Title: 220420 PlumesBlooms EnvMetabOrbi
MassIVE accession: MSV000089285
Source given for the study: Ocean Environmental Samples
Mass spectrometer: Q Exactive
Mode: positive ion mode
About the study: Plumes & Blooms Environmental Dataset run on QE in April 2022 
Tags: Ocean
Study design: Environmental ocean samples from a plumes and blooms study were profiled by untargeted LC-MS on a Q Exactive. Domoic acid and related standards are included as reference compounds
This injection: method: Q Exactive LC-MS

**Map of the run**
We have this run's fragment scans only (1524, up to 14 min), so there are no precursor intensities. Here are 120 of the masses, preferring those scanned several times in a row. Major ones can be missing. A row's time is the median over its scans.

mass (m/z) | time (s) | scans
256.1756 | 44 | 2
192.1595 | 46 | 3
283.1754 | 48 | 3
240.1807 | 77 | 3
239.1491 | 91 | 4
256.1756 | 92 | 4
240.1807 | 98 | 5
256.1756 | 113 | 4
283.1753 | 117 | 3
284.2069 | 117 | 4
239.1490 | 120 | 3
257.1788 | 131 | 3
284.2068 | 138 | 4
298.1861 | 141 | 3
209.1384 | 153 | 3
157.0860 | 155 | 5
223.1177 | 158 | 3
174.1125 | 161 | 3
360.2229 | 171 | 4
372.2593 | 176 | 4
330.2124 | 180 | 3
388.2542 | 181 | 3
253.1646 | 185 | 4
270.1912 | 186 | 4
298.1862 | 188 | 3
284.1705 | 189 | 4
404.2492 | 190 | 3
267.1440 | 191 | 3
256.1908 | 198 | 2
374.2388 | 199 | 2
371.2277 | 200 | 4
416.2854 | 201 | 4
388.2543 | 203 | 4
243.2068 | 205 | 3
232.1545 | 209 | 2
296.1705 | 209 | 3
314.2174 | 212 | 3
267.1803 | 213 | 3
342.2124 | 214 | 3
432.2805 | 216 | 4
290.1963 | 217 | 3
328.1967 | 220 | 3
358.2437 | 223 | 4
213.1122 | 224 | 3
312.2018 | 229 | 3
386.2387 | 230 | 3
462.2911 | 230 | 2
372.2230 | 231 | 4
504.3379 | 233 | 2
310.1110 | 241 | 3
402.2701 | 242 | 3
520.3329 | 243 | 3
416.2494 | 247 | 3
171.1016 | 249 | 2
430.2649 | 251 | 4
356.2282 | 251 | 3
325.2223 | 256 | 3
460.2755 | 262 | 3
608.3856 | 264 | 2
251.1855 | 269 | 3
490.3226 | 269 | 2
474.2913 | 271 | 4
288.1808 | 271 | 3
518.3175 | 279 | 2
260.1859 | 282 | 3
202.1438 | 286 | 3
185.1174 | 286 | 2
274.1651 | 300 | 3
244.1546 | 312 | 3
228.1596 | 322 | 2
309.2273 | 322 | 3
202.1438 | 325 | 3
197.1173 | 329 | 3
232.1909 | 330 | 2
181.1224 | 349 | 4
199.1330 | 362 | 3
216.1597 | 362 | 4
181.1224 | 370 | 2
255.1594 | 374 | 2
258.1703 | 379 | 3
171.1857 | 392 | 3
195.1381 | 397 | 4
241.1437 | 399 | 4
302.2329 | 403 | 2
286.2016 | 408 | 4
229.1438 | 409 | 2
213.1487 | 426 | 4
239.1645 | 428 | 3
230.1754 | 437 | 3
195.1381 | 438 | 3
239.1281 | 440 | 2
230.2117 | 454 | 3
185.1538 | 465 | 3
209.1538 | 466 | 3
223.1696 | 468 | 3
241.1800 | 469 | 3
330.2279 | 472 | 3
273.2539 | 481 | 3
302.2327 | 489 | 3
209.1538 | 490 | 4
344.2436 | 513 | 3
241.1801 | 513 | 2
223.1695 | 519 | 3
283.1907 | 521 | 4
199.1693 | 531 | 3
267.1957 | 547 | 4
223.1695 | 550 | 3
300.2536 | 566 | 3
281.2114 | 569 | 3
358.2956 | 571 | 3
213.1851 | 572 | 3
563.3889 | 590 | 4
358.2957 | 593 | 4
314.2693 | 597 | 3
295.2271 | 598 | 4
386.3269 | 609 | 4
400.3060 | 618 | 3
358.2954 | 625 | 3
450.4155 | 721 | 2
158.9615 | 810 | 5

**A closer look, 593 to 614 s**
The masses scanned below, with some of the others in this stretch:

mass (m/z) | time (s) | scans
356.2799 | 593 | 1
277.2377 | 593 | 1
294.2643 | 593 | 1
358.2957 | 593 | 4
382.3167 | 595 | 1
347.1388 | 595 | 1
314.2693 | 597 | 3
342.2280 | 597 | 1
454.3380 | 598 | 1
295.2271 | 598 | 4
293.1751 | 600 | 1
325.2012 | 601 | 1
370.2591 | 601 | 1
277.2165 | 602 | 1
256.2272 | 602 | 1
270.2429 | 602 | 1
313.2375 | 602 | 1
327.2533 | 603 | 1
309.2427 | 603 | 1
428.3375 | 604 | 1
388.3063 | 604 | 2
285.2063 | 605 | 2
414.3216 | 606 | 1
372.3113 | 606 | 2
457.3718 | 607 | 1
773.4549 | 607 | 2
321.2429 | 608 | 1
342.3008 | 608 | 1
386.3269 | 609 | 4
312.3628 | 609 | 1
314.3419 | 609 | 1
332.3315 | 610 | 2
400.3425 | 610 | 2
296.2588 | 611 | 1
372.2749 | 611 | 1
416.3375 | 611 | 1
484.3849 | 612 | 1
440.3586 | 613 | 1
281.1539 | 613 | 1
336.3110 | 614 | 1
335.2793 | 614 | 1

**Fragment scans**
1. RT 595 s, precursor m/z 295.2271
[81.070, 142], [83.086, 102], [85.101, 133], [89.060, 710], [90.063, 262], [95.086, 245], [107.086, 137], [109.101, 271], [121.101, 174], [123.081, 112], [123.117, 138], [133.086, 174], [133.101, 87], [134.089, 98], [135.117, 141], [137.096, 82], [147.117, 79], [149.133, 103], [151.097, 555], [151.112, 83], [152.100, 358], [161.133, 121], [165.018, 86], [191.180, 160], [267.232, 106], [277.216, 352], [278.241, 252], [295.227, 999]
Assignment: Ion C18H31O3+, likely [M+H]+ of C18H30O3; structure open. Estimated probability 0.88.
Peak assignments: m/z 81.070 C6H9+; m/z 83.086 C6H11+; m/z 85.101 C6H13+; m/z 95.086 C7H11+; m/z 107.086 C8H11+ (C10H20O3 lost); m/z 109.101 C8H13+ (C10H18O3 lost); m/z 123.117 C9H15+ (C9H16O3 lost); m/z 133.101 C10H13+ (C8H18O3 lost); m/z 135.117 C10H15+ (C8H16O3 lost); m/z 137.096 C9H13O+ (C9H18O2 lost); m/z 147.117 C11H15+ (C7H16O3 lost); m/z 149.133 C11H17+ (C7H14O3 lost); m/z 151.112 C10H15O+ (C8H16O2 lost); m/z 161.133 C12H17+ (C6H14O3 lost); m/z 191.180 C14H23+ (C4H8O3 lost); m/z 267.232 C17H31O2+ (CO lost); m/z 277.216 C18H29O2+ (H2O lost); m/z 295.227 C18H31O3+ precursor

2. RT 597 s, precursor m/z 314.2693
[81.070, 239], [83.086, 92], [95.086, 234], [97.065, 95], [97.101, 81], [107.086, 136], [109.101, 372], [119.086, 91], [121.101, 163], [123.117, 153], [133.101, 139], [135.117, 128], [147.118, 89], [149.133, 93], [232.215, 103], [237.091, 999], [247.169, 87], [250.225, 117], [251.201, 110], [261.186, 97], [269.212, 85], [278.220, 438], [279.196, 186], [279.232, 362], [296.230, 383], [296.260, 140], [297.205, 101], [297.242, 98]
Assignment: The ion is C18H36NO3+.

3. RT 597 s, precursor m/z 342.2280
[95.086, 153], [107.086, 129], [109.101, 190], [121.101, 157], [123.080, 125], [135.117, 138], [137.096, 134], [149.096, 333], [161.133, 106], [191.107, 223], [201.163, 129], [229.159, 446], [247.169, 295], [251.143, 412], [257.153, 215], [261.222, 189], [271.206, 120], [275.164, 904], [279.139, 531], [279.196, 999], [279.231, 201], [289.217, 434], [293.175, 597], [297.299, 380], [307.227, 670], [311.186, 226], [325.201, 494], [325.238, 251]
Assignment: Ion C18H32NO5+, likely [M+NH4]+ of C18H28O5; structure open. Estimated probability 0.96.
Peak assignments: m/z 95.086 C7H11+; m/z 107.086 C8H11+; m/z 109.101 C8H13+; m/z 135.117 C10H15+; m/z 137.096 C9H13O+; m/z 149.096 C10H13O+ (C8H19NO4 lost); m/z 161.133 C12H17+ (C6H15NO5 lost); m/z 201.163 C15H21+; m/z 229.159 C16H21O+; m/z 247.169 C16H23O2+; m/z 257.153 C17H21O2+; m/z 275.164 C17H23O3+; m/z 279.196 C17H27O3+ (CH5NO2 lost); m/z 293.175 C17H25O4+; m/z 311.186 C17H27O5+ (CH5N lost); m/z 325.201 C18H29O5+ (NH3 lost)

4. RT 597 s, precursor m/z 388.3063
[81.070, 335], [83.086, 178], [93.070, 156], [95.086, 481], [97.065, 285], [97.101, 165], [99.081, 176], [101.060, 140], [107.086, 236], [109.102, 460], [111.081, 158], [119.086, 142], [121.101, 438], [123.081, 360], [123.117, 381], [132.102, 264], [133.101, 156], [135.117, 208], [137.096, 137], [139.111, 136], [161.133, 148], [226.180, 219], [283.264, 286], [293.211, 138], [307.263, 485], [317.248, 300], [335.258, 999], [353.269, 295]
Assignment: Best ion formula, uncertain: C21H42NO5+. Estimated probability 0.79.
Peak assignments: m/z 81.070 C6H9+; m/z 83.086 C6H11+; m/z 93.070 C7H9+; m/z 95.086 C7H11+; m/z 97.065 C6H9O+; m/z 97.101 C7H13+; m/z 99.081 C6H11O+; m/z 101.060 C5H9O2+; m/z 107.086 C8H11+; m/z 109.102 C8H13+; m/z 111.081 C7H11O+; m/z 119.086 C9H11+; m/z 123.117 C9H15+; m/z 133.101 C10H13+; m/z 135.117 C10H15+; m/z 137.096 C9H13O+; m/z 139.111 C9H15O+; m/z 161.133 C12H17+; m/z 226.180 C13H24NO2+ (C8H18O3 lost); m/z 283.264 C18H35O2+ (C3H7NO3 lost); m/z 293.211 C18H29O3+; m/z 307.263 C20H35O2+; m/z 317.248 C21H33O2+; m/z 335.258 C21H35O3+ (2 H2O + NH3 lost); m/z 353.269 C21H37O4+ (H2O + NH3 lost)

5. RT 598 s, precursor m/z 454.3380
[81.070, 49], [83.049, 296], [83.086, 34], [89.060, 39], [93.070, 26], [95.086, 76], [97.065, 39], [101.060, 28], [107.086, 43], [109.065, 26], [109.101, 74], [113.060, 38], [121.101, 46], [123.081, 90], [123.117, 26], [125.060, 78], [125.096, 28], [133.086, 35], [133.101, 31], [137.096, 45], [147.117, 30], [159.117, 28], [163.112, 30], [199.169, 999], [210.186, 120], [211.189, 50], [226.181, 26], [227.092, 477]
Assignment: Best ion formula, uncertain: C22H48NO8+. The call may need more than this one scan. Estimated probability 0.65.
Peak assignments: m/z 81.070 C6H9+; m/z 83.049 C5H7O+; m/z 95.086 C7H11+; m/z 107.086 C8H11+; m/z 109.101 C8H13+; m/z 125.060 C7H9O2+; m/z 137.096 C9H13O+; m/z 199.169 C12H23O2+; m/z 210.186 C13H24NO+; m/z 227.092 C11H15O5+

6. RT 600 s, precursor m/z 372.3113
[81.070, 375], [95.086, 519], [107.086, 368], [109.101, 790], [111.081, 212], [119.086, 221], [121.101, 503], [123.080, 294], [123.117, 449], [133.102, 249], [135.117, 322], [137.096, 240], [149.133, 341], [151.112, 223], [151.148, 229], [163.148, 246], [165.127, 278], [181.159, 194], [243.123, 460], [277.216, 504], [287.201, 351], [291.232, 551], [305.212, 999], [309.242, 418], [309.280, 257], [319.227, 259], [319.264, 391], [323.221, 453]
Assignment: Ion C21H42NO4+, likely [M+NH4]+ of C21H38O4; structure open. Estimated probability 0.94.
Peak assignments: m/z 81.070 C6H9+; m/z 95.086 C7H11+; m/z 107.086 C8H11+; m/z 109.101 C8H13+; m/z 111.081 C7H11O+; m/z 119.086 C9H11+; m/z 123.117 C9H15+; m/z 133.102 C10H13+; m/z 135.117 C10H15+; m/z 137.096 C9H13O+; m/z 149.133 C11H17+; m/z 151.112 C10H15O+; m/z 151.148 C11H19+; m/z 163.148 C12H19+; m/z 165.127 C11H17O+; m/z 181.159 C12H21O+ (C9H21NO3 lost); m/z 277.216 C18H29O2+; m/z 291.232 C19H31O2+; m/z 309.242 C19H33O3+; m/z 309.280 C20H37O2+ (CH5NO2 lost); m/z 319.264 C21H35O2+ (2 H2O + NH3 lost)

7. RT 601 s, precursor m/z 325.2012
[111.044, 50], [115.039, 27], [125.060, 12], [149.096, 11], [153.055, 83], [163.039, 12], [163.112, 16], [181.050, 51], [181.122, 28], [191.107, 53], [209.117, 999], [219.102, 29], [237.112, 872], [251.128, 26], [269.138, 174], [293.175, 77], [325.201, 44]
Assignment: Comes out with scan 3, and the two masses fit one molecule, C18H28O5, as [M+NH4]+ there and [M+H]+ here. That would make the ion C18H29O5+.
Peak assignments: m/z 111.044 C6H7O2+; m/z 153.055 C8H9O3+ (C10H20O2 lost); m/z 181.050 C9H9O4+ (C9H20O lost); m/z 191.107 C12H15O2+ (C6H14O3 lost); m/z 209.117 C12H17O3+ (C6H12O2 lost); m/z 237.112 C13H17O4+ (C5H12O lost); m/z 269.138 C14H21O5+ (C4H8 lost); m/z 293.175 C17H25O4+ (CH4O lost); m/z 325.201 C18H29O5+ precursor

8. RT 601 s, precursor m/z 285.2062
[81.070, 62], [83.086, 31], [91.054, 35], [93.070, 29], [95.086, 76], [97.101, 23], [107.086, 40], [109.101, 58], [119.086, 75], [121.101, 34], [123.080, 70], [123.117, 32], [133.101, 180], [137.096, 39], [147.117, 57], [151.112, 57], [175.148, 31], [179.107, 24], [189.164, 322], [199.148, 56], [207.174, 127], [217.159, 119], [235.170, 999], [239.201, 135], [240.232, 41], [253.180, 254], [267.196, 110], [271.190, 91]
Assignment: Ion C16H29O4+, likely [M+H]+ of C16H28O4; structure open. Estimated probability 0.87.
Peak assignments: m/z 81.070 C6H9+; m/z 95.086 C7H11+ (C9H18O4 lost); m/z 107.086 C8H11+ (C8H18O4 lost); m/z 109.101 C8H13+ (C8H16O4 lost); m/z 119.086 C9H11+; m/z 133.101 C10H13+; m/z 147.117 C11H15+; m/z 151.112 C10H15O+ (C6H14O3 lost); m/z 189.164 C14H21+; m/z 199.148 C15H19+; m/z 207.174 C14H23O+ (C2H6O3 lost); m/z 217.159 C15H21O+; m/z 235.170 C15H23O2+; m/z 239.201 C15H27O2+ (CH2O2 lost); m/z 253.180 C15H25O3+ (CH4O lost); m/z 267.196 C16H27O3+ (H2O lost); m/z 271.190 C15H27O4+ (CH2 lost)

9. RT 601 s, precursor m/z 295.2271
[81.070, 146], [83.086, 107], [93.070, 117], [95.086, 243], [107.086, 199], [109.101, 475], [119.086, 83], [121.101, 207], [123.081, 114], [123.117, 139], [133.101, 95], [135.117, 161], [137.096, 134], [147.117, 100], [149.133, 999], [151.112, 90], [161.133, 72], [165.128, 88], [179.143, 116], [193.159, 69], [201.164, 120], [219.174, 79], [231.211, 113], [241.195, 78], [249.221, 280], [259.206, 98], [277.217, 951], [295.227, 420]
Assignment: The ion is C18H31O3+. Estimated probability 1.00.
Peak assignments: m/z 81.070 C6H9+; m/z 83.086 C6H11+; m/z 93.070 C7H9+; m/z 95.086 C7H11+; m/z 107.086 C8H11+ (C10H20O3 lost); m/z 109.101 C8H13+ (C10H18O3 lost); m/z 119.086 C9H11+ (C9H20O3 lost); m/z 123.117 C9H15+ (C9H16O3 lost); m/z 133.101 C10H13+ (C8H18O3 lost); m/z 135.117 C10H15+ (C8H16O3 lost); m/z 137.096 C9H13O+ (C9H18O2 lost); m/z 147.117 C11H15+ (C7H16O3 lost); m/z 149.133 C11H17+ (C7H14O3 lost); m/z 151.112 C10H15O+ (C8H16O2 lost); m/z 161.133 C12H17+ (C6H14O3 lost); m/z 165.128 C11H17O+ (C7H14O2 lost); m/z 179.143 C12H19O+ (C6H12O2 lost); m/z 193.159 C13H21O+ (C5H10O2 lost); m/z 201.164 C15H21+; m/z 219.174 C15H23O+ (C3H8O2 lost); m/z 231.211 C17H27+ (CH2O2 + H2O lost); m/z 241.195 C18H25+ (3 H2O lost); m/z 249.221 C17H29O+ (CH2O2 lost); m/z 259.206 C18H27O+ (2 H2O lost); m/z 277.217 C18H29O2+ (H2O lost); m/z 295.227 C18H31O3+ precursor

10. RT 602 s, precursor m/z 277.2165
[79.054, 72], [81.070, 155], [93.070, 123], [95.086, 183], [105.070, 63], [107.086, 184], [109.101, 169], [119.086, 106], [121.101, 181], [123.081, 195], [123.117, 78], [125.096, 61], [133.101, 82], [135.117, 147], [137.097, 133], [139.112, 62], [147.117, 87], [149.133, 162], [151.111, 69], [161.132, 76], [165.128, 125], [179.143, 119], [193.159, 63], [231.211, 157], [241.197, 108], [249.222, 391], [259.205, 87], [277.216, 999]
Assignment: Elutes with scan 1, and the two masses fit one molecule, C18H30O3, as [M+H]+ there and [M+H-H2O]+ here. The ion is then C18H29O2+.
Peak assignments: m/z 79.054 C6H7+ (C12H22O2 lost); m/z 81.070 C6H9+ (C12H20O2 lost); m/z 93.070 C7H9+ (C11H20O2 lost); m/z 95.086 C7H11+ (C11H18O2 lost); m/z 105.070 C8H9+ (C10H20O2 lost); m/z 107.086 C8H11+ (C10H18O2 lost); m/z 109.101 C8H13+ (C10H16O2 lost); m/z 119.086 C9H11+ (C9H18O2 lost); m/z 123.117 C9H15+ (C9H14O2 lost); m/z 125.096 C8H13O+ (C10H16O lost); m/z 133.101 C10H13+ (C8H16O2 lost); m/z 135.117 C10H15+ (C8H14O2 lost); m/z 137.097 C9H13O+ (C9H16O lost); m/z 139.112 C9H15O+ (C9H14O lost); m/z 147.117 C11H15+ (C7H14O2 lost); m/z 149.133 C11H17+ (C7H12O2 lost); m/z 151.111 C10H15O+ (C8H14O lost); m/z 161.132 C12H17+ (C6H12O2 lost); m/z 165.128 C11H17O+ (C7H12O lost); m/z 179.143 C12H19O+ (C6H10O lost); m/z 193.159 C13H21O+ (C5H8O lost); m/z 231.211 C17H27+ (CH2O2 lost); m/z 249.222 C17H29O+ (CO lost); m/z 277.216 C18H29O2+ precursor

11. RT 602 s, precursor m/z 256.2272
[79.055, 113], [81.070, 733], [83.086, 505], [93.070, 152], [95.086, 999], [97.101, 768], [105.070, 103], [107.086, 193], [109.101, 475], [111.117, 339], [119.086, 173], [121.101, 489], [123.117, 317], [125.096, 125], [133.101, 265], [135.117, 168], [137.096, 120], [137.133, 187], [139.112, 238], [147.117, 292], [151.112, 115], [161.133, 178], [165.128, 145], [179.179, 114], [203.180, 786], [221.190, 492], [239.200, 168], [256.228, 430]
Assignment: The ion is C15H30NO2+. Estimated probability 0.99.
Peak assignments: m/z 79.055 C6H7+; m/z 81.070 C6H9+ (C9H21NO2 lost); m/z 83.086 C6H11+ (C9H19NO2 lost); m/z 93.070 C7H9+; m/z 95.086 C7H11+ (C8H19NO2 lost); m/z 97.101 C7H13+ (C8H17NO2 lost); m/z 105.070 C8H9+; m/z 107.086 C8H11+; m/z 109.101 C8H13+ (C7H17NO2 lost); m/z 111.117 C8H15+ (C7H15NO2 lost); m/z 119.086 C9H11+; m/z 123.117 C9H15+ (C6H15NO2 lost); m/z 125.096 C8H13O+ (C7H17NO lost); m/z 133.101 C10H13+; m/z 135.117 C10H15+; m/z 137.096 C9H13O+; m/z 137.133 C10H17+ (C5H13NO2 lost); m/z 139.112 C9H15O+ (C6H15NO lost); m/z 161.133 C12H17+; m/z 179.179 C13H23+ (C2H7NO2 lost); m/z 203.180 C15H23+ (2 H2O + NH3 lost); m/z 221.190 C15H25O+ (H2O + NH3 lost); m/z 239.200 C15H27O2+ (NH3 lost); m/z 256.228 C15H30NO2+ precursor

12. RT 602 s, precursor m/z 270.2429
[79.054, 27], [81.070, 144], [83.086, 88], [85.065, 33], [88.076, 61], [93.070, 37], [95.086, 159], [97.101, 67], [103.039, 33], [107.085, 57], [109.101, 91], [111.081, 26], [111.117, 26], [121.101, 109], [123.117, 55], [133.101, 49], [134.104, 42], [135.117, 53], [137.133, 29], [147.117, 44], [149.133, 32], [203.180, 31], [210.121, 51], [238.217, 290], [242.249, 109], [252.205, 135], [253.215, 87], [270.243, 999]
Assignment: The ion is C16H32NO2+. Estimated probability 1.00.
Peak assignments: m/z 79.054 C6H7+; m/z 81.070 C6H9+ (C10H23NO2 lost); m/z 83.086 C6H11+ (C10H21NO2 lost); m/z 85.065 C5H9O+ (C11H23NO lost); m/z 88.076 C4H10NO+ (C12H22O lost); m/z 93.070 C7H9+; m/z 95.086 C7H11+ (C9H21NO2 lost); m/z 97.101 C7H13+ (C9H19NO2 lost); m/z 107.085 C8H11+; m/z 109.101 C8H13+ (C8H19NO2 lost); m/z 111.081 C7H11O+ (C9H21NO lost); m/z 111.117 C8H15+ (C8H17NO2 lost); m/z 123.117 C9H15+ (C7H17NO2 lost); m/z 133.101 C10H13+; m/z 135.117 C10H15+; m/z 137.133 C10H17+ (C6H15NO2 lost); m/z 147.117 C11H15+; m/z 203.180 C15H23+; m/z 238.217 C15H28NO+ (CH4O lost); m/z 242.249 C15H32NO+ (CO lost); m/z 270.243 C16H32NO2+ precursor

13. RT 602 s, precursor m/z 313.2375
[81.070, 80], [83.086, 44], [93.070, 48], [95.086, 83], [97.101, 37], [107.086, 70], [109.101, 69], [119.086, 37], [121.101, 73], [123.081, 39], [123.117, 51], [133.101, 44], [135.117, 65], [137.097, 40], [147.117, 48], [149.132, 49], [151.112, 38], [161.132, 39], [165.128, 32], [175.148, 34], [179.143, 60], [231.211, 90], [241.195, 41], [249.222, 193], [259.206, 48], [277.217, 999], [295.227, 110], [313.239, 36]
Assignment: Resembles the [M+H-H2O]+ spectrum of FA 18:2;O3 (m/z 311.2217); the precursor differs by +H2. Ion formula C18H33O4+. Reads as two more hydrogens (a reduced form). The formula is firmer than the structure.
Peak assignments: m/z 81.070 C6H9+; m/z 83.086 C6H11+; m/z 93.070 C7H9+; m/z 95.086 C7H11+; m/z 97.101 C7H13+; m/z 107.086 C8H11+; m/z 109.101 C8H13+; m/z 119.086 C9H11+; m/z 123.117 C9H15+ (C9H18O4 lost); m/z 133.101 C10H13+; m/z 135.117 C10H15+ (C8H18O4 lost); m/z 137.097 C9H13O+ (C9H20O3 lost); m/z 147.117 C11H15+; m/z 149.132 C11H17+ (C7H16O4 lost); m/z 151.112 C10H15O+ (C8H18O3 lost); m/z 161.132 C12H17+; m/z 165.128 C11H17O+ (C7H16O3 lost); m/z 179.143 C12H19O+ (C6H14O3 lost); m/z 231.211 C17H27+; m/z 241.195 C18H25+; m/z 259.206 C18H27O+ (3 H2O lost); m/z 277.217 C18H29O2+ (2 H2O lost); m/z 295.227 C18H31O3+ (H2O lost); m/z 313.239 C18H33O4+ precursor

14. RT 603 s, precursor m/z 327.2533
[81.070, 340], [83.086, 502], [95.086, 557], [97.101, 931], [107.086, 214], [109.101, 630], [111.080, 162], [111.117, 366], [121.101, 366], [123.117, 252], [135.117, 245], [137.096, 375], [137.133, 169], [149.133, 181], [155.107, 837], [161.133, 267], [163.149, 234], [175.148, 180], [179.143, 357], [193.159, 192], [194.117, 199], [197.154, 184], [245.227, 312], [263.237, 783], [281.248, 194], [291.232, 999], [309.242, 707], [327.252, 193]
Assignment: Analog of FA 18:2; mass difference +46.0055, +CH2O2. Ion C19H35O4+, neutral C19H34O4. The link is tentative.
Peak assignments: m/z 81.070 C6H9+; m/z 83.086 C6H11+; m/z 95.086 C7H11+; m/z 97.101 C7H13+; m/z 107.086 C8H11+; m/z 109.101 C8H13+; m/z 111.080 C7H11O+; m/z 111.117 C8H15+; m/z 123.117 C9H15+; m/z 135.117 C10H15+ (C9H20O4 lost); m/z 137.096 C9H13O+ (C10H22O3 lost); m/z 137.133 C10H17+ (C9H18O4 lost); m/z 149.133 C11H17+ (C8H18O4 lost); m/z 155.107 C9H15O2+ (C10H20O2 lost); m/z 161.133 C12H17+; m/z 163.149 C12H19+ (C7H16O4 lost); m/z 175.148 C13H19+; m/z 179.143 C12H19O+ (C7H16O3 lost); m/z 193.159 C13H21O+ (C6H14O3 lost); m/z 197.154 C12H21O2+ (C7H14O2 lost); m/z 245.227 C18H29+; m/z 263.237 C18H31O+ (CH2O2 + H2O lost); m/z 281.248 C18H33O2+ (CH2O2 lost); m/z 291.232 C19H31O2+ (2 H2O lost); m/z 309.242 C19H33O3+ (H2O lost); m/z 327.252 C19H35O4+ precursor

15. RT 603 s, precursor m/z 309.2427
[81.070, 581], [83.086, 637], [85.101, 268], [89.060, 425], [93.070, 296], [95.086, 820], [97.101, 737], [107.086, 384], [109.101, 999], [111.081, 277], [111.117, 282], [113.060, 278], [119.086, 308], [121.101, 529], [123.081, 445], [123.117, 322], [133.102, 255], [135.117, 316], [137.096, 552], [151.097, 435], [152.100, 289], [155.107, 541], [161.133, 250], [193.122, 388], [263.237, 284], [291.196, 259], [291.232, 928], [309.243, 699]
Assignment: The ion is C19H33O3+. Estimated probability 1.00.
Peak assignments: m/z 81.070 C6H9+; m/z 83.086 C6H11+; m/z 85.101 C6H13+; m/z 93.070 C7H9+; m/z 95.086 C7H11+; m/z 97.101 C7H13+; m/z 107.086 C8H11+; m/z 109.101 C8H13+; m/z 111.081 C7H11O+ (C12H22O2 lost); m/z 111.117 C8H15+ (C11H18O3 lost); m/z 113.060 C6H9O2+ (C13H24O lost); m/z 119.086 C9H11+ (C10H22O3 lost); m/z 123.117 C9H15+ (C10H18O3 lost); m/z 133.102 C10H13+ (C9H20O3 lost); m/z 135.117 C10H15+ (C9H18O3 lost); m/z 137.096 C9H13O+ (C10H20O2 lost); m/z 155.107 C9H15O2+ (C10H18O lost); m/z 161.133 C12H17+ (C7H16O3 lost); m/z 193.122 C12H17O2+ (C7H16O lost); m/z 263.237 C18H31O+ (CH2O2 lost); m/z 291.232 C19H31O2+ (H2O lost); m/z 309.243 C19H33O3+ precursor

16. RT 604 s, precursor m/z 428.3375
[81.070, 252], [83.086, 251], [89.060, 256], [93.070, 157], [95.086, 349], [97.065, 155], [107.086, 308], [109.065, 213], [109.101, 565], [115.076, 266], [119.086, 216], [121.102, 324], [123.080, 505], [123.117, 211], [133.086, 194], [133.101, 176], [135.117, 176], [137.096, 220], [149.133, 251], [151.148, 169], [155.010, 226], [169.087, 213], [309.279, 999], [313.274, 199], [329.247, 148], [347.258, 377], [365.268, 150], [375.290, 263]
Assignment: The ion is C24H46NO5+. Estimated probability 0.99.
Peak assignments: m/z 81.070 C6H9+; m/z 83.086 C6H11+; m/z 93.070 C7H9+; m/z 95.086 C7H11+; m/z 97.065 C6H9O+; m/z 107.086 C8H11+; m/z 109.065 C7H9O+; m/z 109.101 C8H13+; m/z 115.076 C6H11O2+; m/z 119.086 C9H11+; m/z 123.117 C9H15+; m/z 133.101 C10H13+; m/z 135.117 C10H15+; m/z 137.096 C9H13O+; m/z 149.133 C11H17+; m/z 151.148 C11H19+; m/z 169.087 C9H13O3+; m/z 309.279 C20H37O2+ (C4H9NO3 lost); m/z 313.274 C19H37O3+ (C5H9NO2 lost); m/z 329.247 C22H33O2+; m/z 347.258 C22H35O3+; m/z 375.290 C24H39O3+ (2 H2O + NH3 lost)

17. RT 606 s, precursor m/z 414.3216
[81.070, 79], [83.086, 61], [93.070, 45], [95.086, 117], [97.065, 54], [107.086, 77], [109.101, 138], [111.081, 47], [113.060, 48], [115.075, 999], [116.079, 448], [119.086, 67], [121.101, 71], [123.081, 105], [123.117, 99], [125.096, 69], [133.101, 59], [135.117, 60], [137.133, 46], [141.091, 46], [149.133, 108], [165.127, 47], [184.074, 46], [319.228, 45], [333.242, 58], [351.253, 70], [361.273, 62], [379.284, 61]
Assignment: The ion is C23H44NO5+. Estimated probability 0.90.
Peak assignments: m/z 81.070 C6H9+; m/z 83.086 C6H11+; m/z 93.070 C7H9+; m/z 95.086 C7H11+; m/z 97.065 C6H9O+; m/z 107.086 C8H11+; m/z 109.101 C8H13+; m/z 111.081 C7H11O+; m/z 113.060 C6H9O2+; m/z 115.075 C6H11O2+; m/z 119.086 C9H11+; m/z 123.117 C9H15+; m/z 125.096 C8H13O+; m/z 133.101 C10H13+; m/z 135.117 C10H15+; m/z 137.133 C10H17+; m/z 141.091 C8H13O2+; m/z 149.133 C11H17+; m/z 165.127 C11H17O+; m/z 319.228 C20H31O3+; m/z 333.242 C21H33O3+; m/z 351.253 C21H35O4+; m/z 361.273 C23H37O3+ (2 H2O + NH3 lost); m/z 379.284 C23H39O4+ (H2O + NH3 lost)

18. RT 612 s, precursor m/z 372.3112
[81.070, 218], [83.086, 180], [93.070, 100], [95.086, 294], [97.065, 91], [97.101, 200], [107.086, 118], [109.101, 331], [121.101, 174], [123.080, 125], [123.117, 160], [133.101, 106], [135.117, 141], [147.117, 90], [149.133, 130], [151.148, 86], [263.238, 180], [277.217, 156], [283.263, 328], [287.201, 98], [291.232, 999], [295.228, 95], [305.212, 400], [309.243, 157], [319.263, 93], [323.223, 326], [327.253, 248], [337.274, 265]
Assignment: Ion C21H42NO4+, likely [M+NH4]+ of C21H38O4; structure open. Estimated probability 0.96.
Peak assignments: m/z 81.070 C6H9+; m/z 83.086 C6H11+; m/z 93.070 C7H9+; m/z 95.086 C7H11+; m/z 97.065 C6H9O+; m/z 97.101 C7H13+; m/z 107.086 C8H11+; m/z 109.101 C8H13+; m/z 123.117 C9H15+; m/z 133.101 C10H13+; m/z 135.117 C10H15+; m/z 147.117 C11H15+; m/z 149.133 C11H17+; m/z 151.148 C11H19+; m/z 263.238 C18H31O+; m/z 277.217 C18H29O2+; m/z 283.263 C18H35O2+ (C3H7NO2 lost); m/z 291.232 C19H31O2+; m/z 295.228 C18H31O3+; m/z 309.243 C19H33O3+; m/z 319.263 C21H35O2+ (2 H2O + NH3 lost); m/z 327.253 C19H35O4+ (C2H7N lost); m/z 337.274 C21H37O3+ (H2O + NH3 lost)

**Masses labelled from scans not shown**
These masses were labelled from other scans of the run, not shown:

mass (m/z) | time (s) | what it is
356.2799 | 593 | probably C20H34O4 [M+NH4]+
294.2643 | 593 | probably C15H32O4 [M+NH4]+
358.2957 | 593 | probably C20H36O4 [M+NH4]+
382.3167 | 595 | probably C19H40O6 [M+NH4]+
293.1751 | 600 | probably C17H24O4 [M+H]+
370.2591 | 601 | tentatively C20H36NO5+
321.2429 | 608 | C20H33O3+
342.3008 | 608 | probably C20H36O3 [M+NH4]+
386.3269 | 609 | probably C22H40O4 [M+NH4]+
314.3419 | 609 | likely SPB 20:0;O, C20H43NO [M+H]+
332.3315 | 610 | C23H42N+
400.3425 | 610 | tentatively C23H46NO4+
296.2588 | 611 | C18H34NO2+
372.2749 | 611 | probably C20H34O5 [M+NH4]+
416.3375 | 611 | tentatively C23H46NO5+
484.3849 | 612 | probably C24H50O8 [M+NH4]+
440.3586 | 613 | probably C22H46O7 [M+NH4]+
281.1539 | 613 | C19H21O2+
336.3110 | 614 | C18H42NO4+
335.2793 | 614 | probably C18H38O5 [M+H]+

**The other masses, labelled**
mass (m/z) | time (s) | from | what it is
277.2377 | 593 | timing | probably [M+H]+ of the molecule that gives 294.2643 (C15H32O4)
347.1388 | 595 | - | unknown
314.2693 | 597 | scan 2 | probably C18H36NO3+
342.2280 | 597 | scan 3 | probably C18H28O5 [M+NH4]+
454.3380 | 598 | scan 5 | tentatively C22H48NO8+
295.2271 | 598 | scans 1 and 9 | probably C18H30O3 [M+H]+
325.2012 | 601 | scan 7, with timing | probably [M+H]+ of the molecule that gives 342.2280 (C18H28O5)
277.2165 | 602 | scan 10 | C18H29O2+
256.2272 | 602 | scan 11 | C15H30NO2+
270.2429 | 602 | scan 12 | C16H32NO2+
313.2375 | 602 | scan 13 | C18H33O4+
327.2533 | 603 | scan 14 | C19H35O4+
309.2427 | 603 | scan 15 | C19H33O3+
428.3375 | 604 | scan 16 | C24H46NO5+
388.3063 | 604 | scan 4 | tentatively C21H42NO5+
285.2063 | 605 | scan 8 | probably C16H28O4 [M+H]+
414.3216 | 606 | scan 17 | C23H44NO5+, in a PEG-type series, so probably a contaminant
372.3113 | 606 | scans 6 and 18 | probably C21H38O4 [M+NH4]+
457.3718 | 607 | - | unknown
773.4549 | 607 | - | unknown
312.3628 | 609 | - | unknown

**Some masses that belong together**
- At 593 s, 2 masses probably come from one molecule, C15H32O4: 294.2643 [M+NH4]+ and 277.2377 [M+H]+.
- At 597 s, 2 masses probably come from one molecule, C18H28O5: 342.2280 [M+NH4]+ and 325.2012 [M+H]+.